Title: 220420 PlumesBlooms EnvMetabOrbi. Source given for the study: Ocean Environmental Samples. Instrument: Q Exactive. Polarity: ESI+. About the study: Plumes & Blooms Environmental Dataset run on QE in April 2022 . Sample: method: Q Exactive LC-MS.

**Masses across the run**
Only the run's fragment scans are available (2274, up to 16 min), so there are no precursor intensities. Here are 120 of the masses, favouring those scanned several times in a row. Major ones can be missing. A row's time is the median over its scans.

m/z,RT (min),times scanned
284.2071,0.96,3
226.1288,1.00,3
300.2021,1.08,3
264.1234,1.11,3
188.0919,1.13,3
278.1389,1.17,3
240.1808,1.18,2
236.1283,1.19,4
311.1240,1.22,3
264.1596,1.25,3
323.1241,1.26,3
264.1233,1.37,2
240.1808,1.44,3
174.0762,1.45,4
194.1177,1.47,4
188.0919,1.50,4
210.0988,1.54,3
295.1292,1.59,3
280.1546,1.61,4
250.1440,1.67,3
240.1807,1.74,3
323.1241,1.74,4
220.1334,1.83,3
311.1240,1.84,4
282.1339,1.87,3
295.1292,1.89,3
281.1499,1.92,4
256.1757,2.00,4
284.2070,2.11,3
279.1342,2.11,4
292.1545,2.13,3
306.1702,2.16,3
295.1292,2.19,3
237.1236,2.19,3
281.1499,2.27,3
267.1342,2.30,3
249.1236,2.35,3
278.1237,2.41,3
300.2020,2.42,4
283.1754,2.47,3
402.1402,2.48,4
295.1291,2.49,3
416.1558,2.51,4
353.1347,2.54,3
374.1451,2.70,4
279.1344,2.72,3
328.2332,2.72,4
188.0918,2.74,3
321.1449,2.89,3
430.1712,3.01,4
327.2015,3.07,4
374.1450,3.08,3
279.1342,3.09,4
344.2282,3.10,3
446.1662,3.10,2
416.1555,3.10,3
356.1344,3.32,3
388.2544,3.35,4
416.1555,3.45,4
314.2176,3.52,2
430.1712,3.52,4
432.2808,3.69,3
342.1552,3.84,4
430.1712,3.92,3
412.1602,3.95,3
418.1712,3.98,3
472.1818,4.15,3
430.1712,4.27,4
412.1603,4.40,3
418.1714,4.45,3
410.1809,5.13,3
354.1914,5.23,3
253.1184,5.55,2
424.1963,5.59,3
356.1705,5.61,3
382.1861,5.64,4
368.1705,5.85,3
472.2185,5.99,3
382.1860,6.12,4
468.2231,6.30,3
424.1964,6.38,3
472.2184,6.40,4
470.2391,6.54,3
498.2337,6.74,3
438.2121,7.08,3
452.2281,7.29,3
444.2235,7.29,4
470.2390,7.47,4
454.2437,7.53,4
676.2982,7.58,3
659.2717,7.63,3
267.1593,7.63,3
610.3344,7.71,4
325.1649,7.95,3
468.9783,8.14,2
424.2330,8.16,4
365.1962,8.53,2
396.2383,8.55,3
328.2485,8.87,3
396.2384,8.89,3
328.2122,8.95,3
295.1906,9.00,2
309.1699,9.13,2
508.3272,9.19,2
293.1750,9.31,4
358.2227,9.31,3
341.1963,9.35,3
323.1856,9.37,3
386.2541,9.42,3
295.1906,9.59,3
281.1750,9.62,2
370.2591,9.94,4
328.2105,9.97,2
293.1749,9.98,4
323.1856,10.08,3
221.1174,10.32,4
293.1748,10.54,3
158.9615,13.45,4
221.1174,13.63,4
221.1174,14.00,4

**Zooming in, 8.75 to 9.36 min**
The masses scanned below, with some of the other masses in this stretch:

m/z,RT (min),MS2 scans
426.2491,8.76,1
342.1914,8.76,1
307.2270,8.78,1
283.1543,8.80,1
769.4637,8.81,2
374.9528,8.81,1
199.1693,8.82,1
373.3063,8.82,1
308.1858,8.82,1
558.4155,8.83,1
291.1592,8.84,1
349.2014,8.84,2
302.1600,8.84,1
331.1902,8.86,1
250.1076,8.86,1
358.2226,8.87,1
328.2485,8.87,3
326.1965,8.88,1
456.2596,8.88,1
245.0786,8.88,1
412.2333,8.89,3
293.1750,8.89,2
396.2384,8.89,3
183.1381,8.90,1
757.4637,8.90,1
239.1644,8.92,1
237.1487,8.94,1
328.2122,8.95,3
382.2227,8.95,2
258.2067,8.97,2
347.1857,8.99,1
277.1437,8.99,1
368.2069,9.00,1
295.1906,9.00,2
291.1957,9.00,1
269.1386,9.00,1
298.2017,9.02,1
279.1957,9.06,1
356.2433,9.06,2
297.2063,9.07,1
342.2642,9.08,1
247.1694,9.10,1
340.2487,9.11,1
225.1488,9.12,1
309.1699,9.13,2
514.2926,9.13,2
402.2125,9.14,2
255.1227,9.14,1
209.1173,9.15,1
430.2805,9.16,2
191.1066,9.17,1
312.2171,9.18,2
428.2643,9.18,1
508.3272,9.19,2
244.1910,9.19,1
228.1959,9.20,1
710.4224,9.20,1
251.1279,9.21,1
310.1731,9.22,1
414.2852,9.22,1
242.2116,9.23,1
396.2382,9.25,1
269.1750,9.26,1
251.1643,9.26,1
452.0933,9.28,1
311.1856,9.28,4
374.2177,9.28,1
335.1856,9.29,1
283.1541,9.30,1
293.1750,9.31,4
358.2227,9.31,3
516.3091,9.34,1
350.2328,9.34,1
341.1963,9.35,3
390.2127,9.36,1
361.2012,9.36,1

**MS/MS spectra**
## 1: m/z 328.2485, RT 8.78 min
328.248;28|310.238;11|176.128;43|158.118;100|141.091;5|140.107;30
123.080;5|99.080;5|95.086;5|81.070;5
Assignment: Level 3: C18H33NO4 | [M+H]+ | CC(C)CC1NC(=O)CCCCCCCC(C)OC(=O)CC1O or isomer.
Fragment ions: 123.080 C8H11O+; 140.107 C8H14NO+; 158.118 C8H16NO2+; 176.128 C8H18NO3+; 310.238 C18H32NO3+; 328.248 precursor

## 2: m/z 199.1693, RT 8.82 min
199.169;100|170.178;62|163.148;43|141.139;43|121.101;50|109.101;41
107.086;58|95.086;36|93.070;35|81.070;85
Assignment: Ion C12H23O2+, likely [M+H]+ of C12H22O2; structure open.
Fragment ions: 81.070 C6H9+; 93.070 C7H9+; 95.086 C7H11+; 107.086 C8H11+; 109.101 C8H13+; 121.101 C9H13+; 163.148 C12H19+; 199.169 precursor

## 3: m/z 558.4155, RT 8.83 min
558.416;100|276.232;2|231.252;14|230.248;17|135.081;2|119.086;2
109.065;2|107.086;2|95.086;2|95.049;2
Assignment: Composition C34H56NO5+; not identified further.
Fragment ions: 95.049 C6H7O+; 95.086 C7H11+; 107.086 C8H11+; 109.065 C7H9O+; 119.086 C9H11+; 135.081 C9H11O+; 230.248 C14H32NO+; 276.232 C18H30NO+; 558.416 precursor

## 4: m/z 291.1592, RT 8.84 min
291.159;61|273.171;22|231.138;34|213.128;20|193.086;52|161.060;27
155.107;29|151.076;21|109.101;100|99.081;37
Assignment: Composition C17H23O4+; not identified further.
Fragment ions: 99.081 C6H11O+; 109.101 C8H13+; 151.076 C9H11O2+; 155.107 C9H15O2+; 161.060 C10H9O2+; 193.086 C11H13O3+; 213.128 C15H17O+; 231.138 C15H19O2+; 291.159 precursor

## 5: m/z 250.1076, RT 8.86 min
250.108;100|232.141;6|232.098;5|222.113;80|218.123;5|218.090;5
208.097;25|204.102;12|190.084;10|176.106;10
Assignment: Composition C13H16NO4+; not identified further.
Fragment ions: 176.106 C11H14NO+; 204.102 C12H14NO2+; 208.097 C11H14NO3+; 222.113 C12H16NO3+; 250.108 precursor

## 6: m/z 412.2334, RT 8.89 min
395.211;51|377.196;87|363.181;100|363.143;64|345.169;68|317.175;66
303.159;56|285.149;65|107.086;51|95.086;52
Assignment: Ion C21H34NO7+, likely [M+NH4]+ of C21H30O7; structure open.
Fragment ions: 95.086 C7H11+; 107.086 C8H11+; 285.149 C18H21O3+; 303.159 C18H23O4+; 317.175 C19H25O4+; 345.169 C20H25O5+; 363.181 C20H27O6+; 377.196 C21H29O6+

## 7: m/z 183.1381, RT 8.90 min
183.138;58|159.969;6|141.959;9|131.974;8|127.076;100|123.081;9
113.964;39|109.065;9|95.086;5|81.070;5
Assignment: Ion C11H19O2+, likely [M+H]+ of C11H18O2; structure open.
Fragment ions: 81.070 C6H9+; 95.086 C7H11+; 109.065 C7H9O+; 123.081 C8H11O+; 127.076 C7H11O2+; 183.138 precursor

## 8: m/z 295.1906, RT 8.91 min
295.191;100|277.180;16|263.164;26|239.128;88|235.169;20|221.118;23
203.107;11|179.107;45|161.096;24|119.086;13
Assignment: Composition C17H27O4+; not identified further.
Fragment ions: 119.086 C9H11+; 161.096 C11H13O+; 179.107 C11H15O2+; 221.118 C13H17O3+; 235.169 C15H23O2+; 239.128 C13H19O4+; 263.164 C16H23O3+; 277.180 C17H25O3+; 295.191 precursor

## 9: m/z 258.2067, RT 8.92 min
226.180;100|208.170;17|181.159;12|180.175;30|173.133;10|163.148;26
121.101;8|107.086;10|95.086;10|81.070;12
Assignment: Composition C14H28NO3+; not identified further.
Fragment ions: 81.070 C6H9+; 95.086 C7H11+; 107.086 C8H11+; 121.101 C9H13+; 163.148 C12H19+; 173.133 C13H17+; 180.175 C12H22N+; 181.159 C12H21O+; 208.170 C13H22NO+; 226.180 C13H24NO2+

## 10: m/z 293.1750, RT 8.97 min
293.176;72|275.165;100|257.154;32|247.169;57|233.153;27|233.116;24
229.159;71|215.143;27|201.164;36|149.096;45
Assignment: Composition C17H25O4+; not identified further.
Fragment ions: 149.096 C10H13O+; 201.164 C15H21+; 215.143 C15H19O+; 229.159 C16H21O+; 233.153 C15H21O2+; 247.169 C16H23O2+; 257.154 C17H21O2+; 275.165 C17H23O3+; 293.176 precursor

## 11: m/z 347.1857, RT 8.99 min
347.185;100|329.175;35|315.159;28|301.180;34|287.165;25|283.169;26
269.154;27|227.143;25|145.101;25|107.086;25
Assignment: Composition C20H27O5+; not identified further.
Fragment ions: 107.086 C8H11+; 145.101 C11H13+; 227.143 C16H19O+; 269.154 C18H21O2+; 283.169 C19H23O2+; 287.165 C18H23O3+; 301.180 C19H25O3+; 315.159 C19H23O4+; 329.175 C20H25O4+; 347.185 precursor

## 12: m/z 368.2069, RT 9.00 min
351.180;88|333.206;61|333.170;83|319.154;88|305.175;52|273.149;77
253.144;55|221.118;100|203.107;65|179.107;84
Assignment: Composition C19H30NO6+; not identified further.
Fragment ions: 179.107 C11H15O2+; 203.107 C13H15O2+; 221.118 C13H17O3+; 253.144 C14H21O4+; 273.149 C17H21O3+; 305.175 C18H25O4+; 319.154 C18H23O5+; 333.170 C19H25O5+; 351.180 C19H27O6+

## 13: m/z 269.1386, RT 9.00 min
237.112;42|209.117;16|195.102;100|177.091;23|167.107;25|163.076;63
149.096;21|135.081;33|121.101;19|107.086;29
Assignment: Ion C14H21O5+, likely [M+H]+ of C14H20O5; structure open.
Fragment ions: 107.086 C8H11+; 121.101 C9H13+; 135.081 C9H11O+; 149.096 C10H13O+; 163.076 C10H11O2+; 167.107 C10H15O2+; 177.091 C11H13O2+; 195.102 C11H15O3+; 209.117 C12H17O3+; 237.112 C13H17O4+

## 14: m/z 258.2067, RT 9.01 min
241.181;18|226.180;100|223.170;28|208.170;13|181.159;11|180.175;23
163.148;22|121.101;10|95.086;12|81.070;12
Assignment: Composition C14H28NO3+; not identified further.
Fragment ions: 81.070 C6H9+; 95.086 C7H11+; 121.101 C9H13+; 163.148 C12H19+; 180.175 C12H22N+; 181.159 C12H21O+; 208.170 C13H22NO+; 223.170 C14H23O2+; 226.180 C13H24NO2+; 241.181 C14H25O3+

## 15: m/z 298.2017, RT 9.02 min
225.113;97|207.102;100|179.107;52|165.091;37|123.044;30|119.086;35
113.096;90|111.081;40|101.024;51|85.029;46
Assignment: Ion C16H28NO4+, likely [M+NH4]+ of C16H24O4; structure open.
Fragment ions: 85.029 C4H5O2+; 101.024 C4H5O3+; 111.081 C7H11O+; 113.096 C7H13O+; 119.086 C9H11+; 123.044 C7H7O2+; 165.091 C10H13O2+; 179.107 C11H15O2+; 225.113 C12H17O4+

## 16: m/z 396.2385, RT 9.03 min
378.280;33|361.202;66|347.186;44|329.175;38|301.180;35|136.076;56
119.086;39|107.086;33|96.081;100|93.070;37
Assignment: Composition C21H34NO6+; not identified further.
Fragment ions: 93.070 C7H9+; 107.086 C8H11+; 119.086 C9H11+; 301.180 C19H25O3+; 329.175 C20H25O4+; 347.186 C20H27O5+; 361.202 C21H29O5+

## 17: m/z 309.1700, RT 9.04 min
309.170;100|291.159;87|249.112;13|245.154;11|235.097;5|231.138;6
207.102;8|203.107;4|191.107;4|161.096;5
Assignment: Ion C17H25O5+, likely [M+H]+ of C17H24O5; structure open.
Fragment ions: 161.096 C11H13O+; 191.107 C12H15O2+; 203.107 C13H15O2+; 207.102 C12H15O3+; 231.138 C15H19O2+; 235.097 C13H15O4+; 245.154 C16H21O2+; 249.112 C14H17O4+; 291.159 C17H23O4+; 309.170 precursor

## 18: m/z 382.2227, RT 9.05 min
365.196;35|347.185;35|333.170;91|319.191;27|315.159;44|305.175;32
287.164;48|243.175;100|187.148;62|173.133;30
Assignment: Ion C20H32NO6+, likely [M+NH4]+ of C20H28O6; structure open.
Fragment ions: 173.133 C13H17+; 187.148 C14H19+; 243.175 C17H23O+; 287.164 C18H23O3+; 305.175 C18H25O4+; 315.159 C19H23O4+; 319.191 C19H27O4+; 333.170 C19H25O5+; 347.185 C20H27O5+; 365.196 C20H29O6+

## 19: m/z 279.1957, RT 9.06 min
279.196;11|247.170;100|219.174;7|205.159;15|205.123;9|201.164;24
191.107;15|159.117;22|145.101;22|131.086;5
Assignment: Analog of Methyl jasmonate (CCC=CCC1C(=O)CCC1CC(=O)OC); mass difference +54.0470, +C4H6. Likely C17H26O3, observed as [M+H]+. The scaffold is a hypothesis.
Fragment ions: 131.086 C10H11+; 145.101 C11H13+; 159.117 C12H15+; 191.107 C12H15O2+; 201.164 C15H21+; 205.123 C13H17O2+; 205.159 C14H21O+; 219.174 C15H23O+; 247.170 C16H23O2+; 279.196 precursor

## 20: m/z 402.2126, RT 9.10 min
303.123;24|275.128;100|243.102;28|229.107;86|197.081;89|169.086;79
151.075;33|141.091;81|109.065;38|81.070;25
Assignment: Ion C19H32NO8+, likely [M+NH4]+ of C19H28O8; structure open.
Fragment ions: 81.070 C6H9+; 109.065 C7H9O+; 141.091 C8H13O2+; 151.075 C9H11O2+; 169.086 C9H13O3+; 197.081 C10H13O4+; 229.107 C11H17O5+; 275.128 C16H19O4+; 303.123 C17H19O5+

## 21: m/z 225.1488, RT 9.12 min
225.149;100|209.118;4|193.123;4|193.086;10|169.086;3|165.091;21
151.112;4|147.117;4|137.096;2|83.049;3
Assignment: Ion C13H21O3+, likely [M+H]+ of C13H20O3; structure open.
Fragment ions: 83.049 C5H7O+; 137.096 C9H13O+; 147.117 C11H15+; 151.112 C10H15O+; 165.091 C10H13O2+; 169.086 C9H13O3+; 193.123 C12H17O2+; 209.118 C12H17O3+; 225.149 precursor

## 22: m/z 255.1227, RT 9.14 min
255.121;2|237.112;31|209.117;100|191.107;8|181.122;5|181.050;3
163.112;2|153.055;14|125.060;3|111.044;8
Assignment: Composition C13H19O5+; not identified further.
Fragment ions: 111.044 C6H7O2+; 153.055 C8H9O3+; 181.122 C11H17O2+; 191.107 C12H15O2+; 209.117 C12H17O3+; 237.112 C13H17O4+; 255.121 precursor

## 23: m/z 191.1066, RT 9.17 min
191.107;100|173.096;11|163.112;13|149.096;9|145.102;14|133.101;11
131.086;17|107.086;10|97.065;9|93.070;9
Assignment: Composition C12H15O2+; not identified further.
Fragment ions: 93.070 C7H9+; 97.065 C6H9O+; 107.086 C8H11+; 131.086 C10H11+; 133.101 C10H13+; 145.102 C11H13+; 149.096 C10H13O+; 163.112 C11H15O+; 173.096 C12H13O+; 191.107 precursor

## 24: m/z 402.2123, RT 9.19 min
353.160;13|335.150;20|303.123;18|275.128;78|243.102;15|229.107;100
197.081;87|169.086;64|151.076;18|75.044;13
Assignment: Ion C19H32NO8+, likely [M+NH4]+ of C19H28O8; structure open.
Fragment ions: 75.044 C3H7O2+; 151.076 C9H11O2+; 169.086 C9H13O3+; 197.081 C10H13O4+; 229.107 C11H17O5+; 275.128 C16H19O4+; 303.123 C17H19O5+; 335.150 C18H23O6+; 353.160 C18H25O7+

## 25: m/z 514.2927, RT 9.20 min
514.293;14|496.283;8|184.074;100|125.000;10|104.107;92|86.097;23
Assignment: lysophosphatidylcholine; LPC 18:5; C26H44NO7P; [M+H]+.
Fragment ions: 86.097 C5H12N+; 104.107 C5H14NO+; 125.000 C2H6O4P+; 184.074 C5H15NO4P+; 496.283 C26H43NO6P+; 514.293 precursor

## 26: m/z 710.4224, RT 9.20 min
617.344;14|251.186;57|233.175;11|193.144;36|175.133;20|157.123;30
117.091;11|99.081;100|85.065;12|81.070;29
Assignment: Ranked ion formulas (unconfirmed): C36H60N3O11+, score 0.48. Low-mass fragments fit 157.123 C9H17O2+, 117.091 C6H13O2+, 99.081 C6H11O+, 85.065 C5H9O+, 81.070 C6H9+.

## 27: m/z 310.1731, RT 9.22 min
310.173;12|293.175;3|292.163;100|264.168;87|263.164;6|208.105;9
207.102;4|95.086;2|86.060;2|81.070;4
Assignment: Ranked ion formulas (unconfirmed): C13H25N3NaO4+, score 0.16. Precursor loses H2O to 292.163, CH2O2 to 264.168.

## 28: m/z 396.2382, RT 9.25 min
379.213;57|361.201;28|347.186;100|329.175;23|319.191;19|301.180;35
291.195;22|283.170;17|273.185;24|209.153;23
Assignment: Ion C21H34NO6+, likely [M+NH4]+ of C21H30O6; structure open.
Fragment ions: 209.153 C13H21O2+; 273.185 C18H25O2+; 283.170 C19H23O2+; 291.195 C18H27O3+; 301.180 C19H25O3+; 319.191 C19H27O4+; 329.175 C20H25O4+; 347.186 C20H27O5+; 361.201 C21H29O5+; 379.213 C21H31O6+

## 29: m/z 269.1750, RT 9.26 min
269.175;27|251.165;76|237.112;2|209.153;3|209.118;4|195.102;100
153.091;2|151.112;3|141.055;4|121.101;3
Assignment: Ion C15H25O4+, likely [M+H]+ of C15H24O4; structure open.
Fragment ions: 141.055 C7H9O3+; 195.102 C11H15O3+; 251.165 C15H23O3+; 269.175 precursor

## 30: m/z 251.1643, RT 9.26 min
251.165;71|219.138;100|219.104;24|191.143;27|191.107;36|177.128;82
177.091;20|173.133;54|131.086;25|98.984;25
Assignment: Composition C15H23O3+; not identified further.
Fragment ions: 131.086 C10H11+; 173.133 C13H17+; 177.091 C11H13O2+; 177.128 C12H17O+; 191.107 C12H15O2+; 191.143 C13H19O+; 219.138 C14H19O2+; 251.165 precursor

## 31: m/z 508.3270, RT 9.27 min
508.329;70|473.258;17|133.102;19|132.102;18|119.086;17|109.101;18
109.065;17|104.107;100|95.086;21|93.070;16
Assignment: Composition C28H46NO7+; not identified further.
Fragment ions: 93.070 C7H9+; 95.086 C7H11+; 104.107 C5H14NO+; 109.065 C7H9O+; 109.101 C8H13+; 119.086 C9H11+; 132.102 C6H14NO2+; 133.102 C10H13+; 508.329 precursor

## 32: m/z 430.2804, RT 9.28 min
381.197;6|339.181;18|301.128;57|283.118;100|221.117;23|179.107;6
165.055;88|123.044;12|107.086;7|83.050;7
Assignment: Low-mass fragments fit 123.044 C7H7O2+, 107.086 C8H11+, 83.050 C5H7O+.

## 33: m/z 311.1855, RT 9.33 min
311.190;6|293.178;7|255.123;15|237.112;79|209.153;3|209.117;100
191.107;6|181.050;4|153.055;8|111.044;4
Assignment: Tentative composition C17H27O5+.
Fragment ions: 153.055 C8H9O3+; 181.050 C9H9O4+; 191.107 C12H15O2+; 209.117 C12H17O3+; 237.112 C13H17O4+; 255.123 C13H19O5+

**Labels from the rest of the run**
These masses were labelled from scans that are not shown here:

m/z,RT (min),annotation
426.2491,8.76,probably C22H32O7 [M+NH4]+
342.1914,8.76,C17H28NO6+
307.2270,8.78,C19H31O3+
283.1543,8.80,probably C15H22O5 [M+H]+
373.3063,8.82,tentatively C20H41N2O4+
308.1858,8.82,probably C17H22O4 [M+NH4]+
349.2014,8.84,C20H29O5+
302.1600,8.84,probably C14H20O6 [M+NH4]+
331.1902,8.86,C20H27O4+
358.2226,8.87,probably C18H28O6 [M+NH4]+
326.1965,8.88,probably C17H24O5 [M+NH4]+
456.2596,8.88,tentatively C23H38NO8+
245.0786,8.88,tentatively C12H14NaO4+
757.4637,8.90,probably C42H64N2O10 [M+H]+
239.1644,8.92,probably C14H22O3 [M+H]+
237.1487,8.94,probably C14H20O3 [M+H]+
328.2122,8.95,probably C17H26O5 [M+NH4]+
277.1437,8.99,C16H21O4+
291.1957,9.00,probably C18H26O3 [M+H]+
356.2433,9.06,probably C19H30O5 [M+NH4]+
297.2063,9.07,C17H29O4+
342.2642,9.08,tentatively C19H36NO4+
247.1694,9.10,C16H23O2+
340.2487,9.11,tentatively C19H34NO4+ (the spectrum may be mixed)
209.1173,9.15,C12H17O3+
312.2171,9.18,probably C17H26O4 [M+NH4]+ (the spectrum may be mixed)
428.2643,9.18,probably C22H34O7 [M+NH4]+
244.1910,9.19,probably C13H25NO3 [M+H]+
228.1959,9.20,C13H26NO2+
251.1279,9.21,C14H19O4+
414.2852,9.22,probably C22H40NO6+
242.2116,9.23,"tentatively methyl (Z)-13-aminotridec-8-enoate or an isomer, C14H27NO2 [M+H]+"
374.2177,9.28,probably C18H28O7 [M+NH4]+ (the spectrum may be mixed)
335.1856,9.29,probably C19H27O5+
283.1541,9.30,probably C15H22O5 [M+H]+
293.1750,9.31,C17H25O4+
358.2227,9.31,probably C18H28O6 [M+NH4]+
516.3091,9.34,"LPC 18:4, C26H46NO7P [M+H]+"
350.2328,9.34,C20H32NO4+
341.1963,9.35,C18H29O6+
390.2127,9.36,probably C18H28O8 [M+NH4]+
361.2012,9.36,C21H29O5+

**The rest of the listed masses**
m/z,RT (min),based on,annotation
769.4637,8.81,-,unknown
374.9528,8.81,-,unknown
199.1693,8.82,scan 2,probably C12H22O2 [M+H]+
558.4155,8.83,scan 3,C34H56NO5+
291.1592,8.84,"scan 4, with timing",probably [M+H-H2O]+ of the molecule that gives 326.1965 (C17H24O5)
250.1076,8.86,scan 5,C13H16NO4+
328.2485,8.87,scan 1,"tentatively CC(C)CC1NC(=O)CCCCCCCC(C)OC(=O)CC1O or an isomer, C18H33NO4 [M+H]+"
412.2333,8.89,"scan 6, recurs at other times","probably C21H30O7 [M+NH4]+ (perhaps background, or a peak's tail)"
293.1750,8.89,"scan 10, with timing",probably [M+H-H2O]+ of the molecule that gives 328.2122 (C17H26O5)
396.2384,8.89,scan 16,C21H34NO6+
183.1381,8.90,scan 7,probably C11H18O2 [M+H]+
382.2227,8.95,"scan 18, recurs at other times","probably C20H28O6 [M+NH4]+ (perhaps background, or a peak's tail)"
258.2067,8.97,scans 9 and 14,C14H28NO3+
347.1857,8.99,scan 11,C20H27O5+
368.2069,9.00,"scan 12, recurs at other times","C19H30NO6+ (perhaps background, or a peak's tail)"
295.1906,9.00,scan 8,C17H27O4+
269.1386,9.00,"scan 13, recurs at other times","probably C14H20O5 [M+H]+ (perhaps background, or a peak's tail)"
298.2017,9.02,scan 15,"probably C16H24O4 [M+NH4]+, in a PEG-type series, so probably a contaminant"
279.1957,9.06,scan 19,probably C17H26O3 [M+H]+
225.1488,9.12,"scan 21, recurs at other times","probably C13H20O3 [M+H]+ (perhaps background, or a peak's tail)"
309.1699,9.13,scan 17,probably C17H24O5 [M+H]+
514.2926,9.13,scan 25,"LPC 18:5, C26H44NO7P [M+H]+"
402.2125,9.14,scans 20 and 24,probably C19H28O8 [M+NH4]+
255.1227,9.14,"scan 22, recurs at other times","C13H19O5+ (perhaps background, or a peak's tail)"
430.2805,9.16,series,"probably an ethoxylated polymer, in a series with steps of C2H4O"
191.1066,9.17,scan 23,C12H15O2+
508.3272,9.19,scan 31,C28H46NO7+
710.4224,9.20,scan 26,unknown
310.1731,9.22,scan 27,unknown
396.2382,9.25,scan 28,probably C21H30O6 [M+NH4]+
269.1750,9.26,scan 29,probably C15H24O4 [M+H]+
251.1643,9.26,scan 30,C15H23O3+
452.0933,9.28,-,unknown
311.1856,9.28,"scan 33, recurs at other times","tentatively C17H27O5+ (perhaps background, or a peak's tail)"

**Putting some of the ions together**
- At 8.88 min, 2 masses probably come from one molecule, C17H24O5: 326.1965 [M+NH4]+ and 291.1592 [M+H-H2O]+.
- At 8.95 min, 2 masses probably come from one molecule, C17H26O5: 328.2122 [M+NH4]+ and 293.1750 [M+H-H2O]+.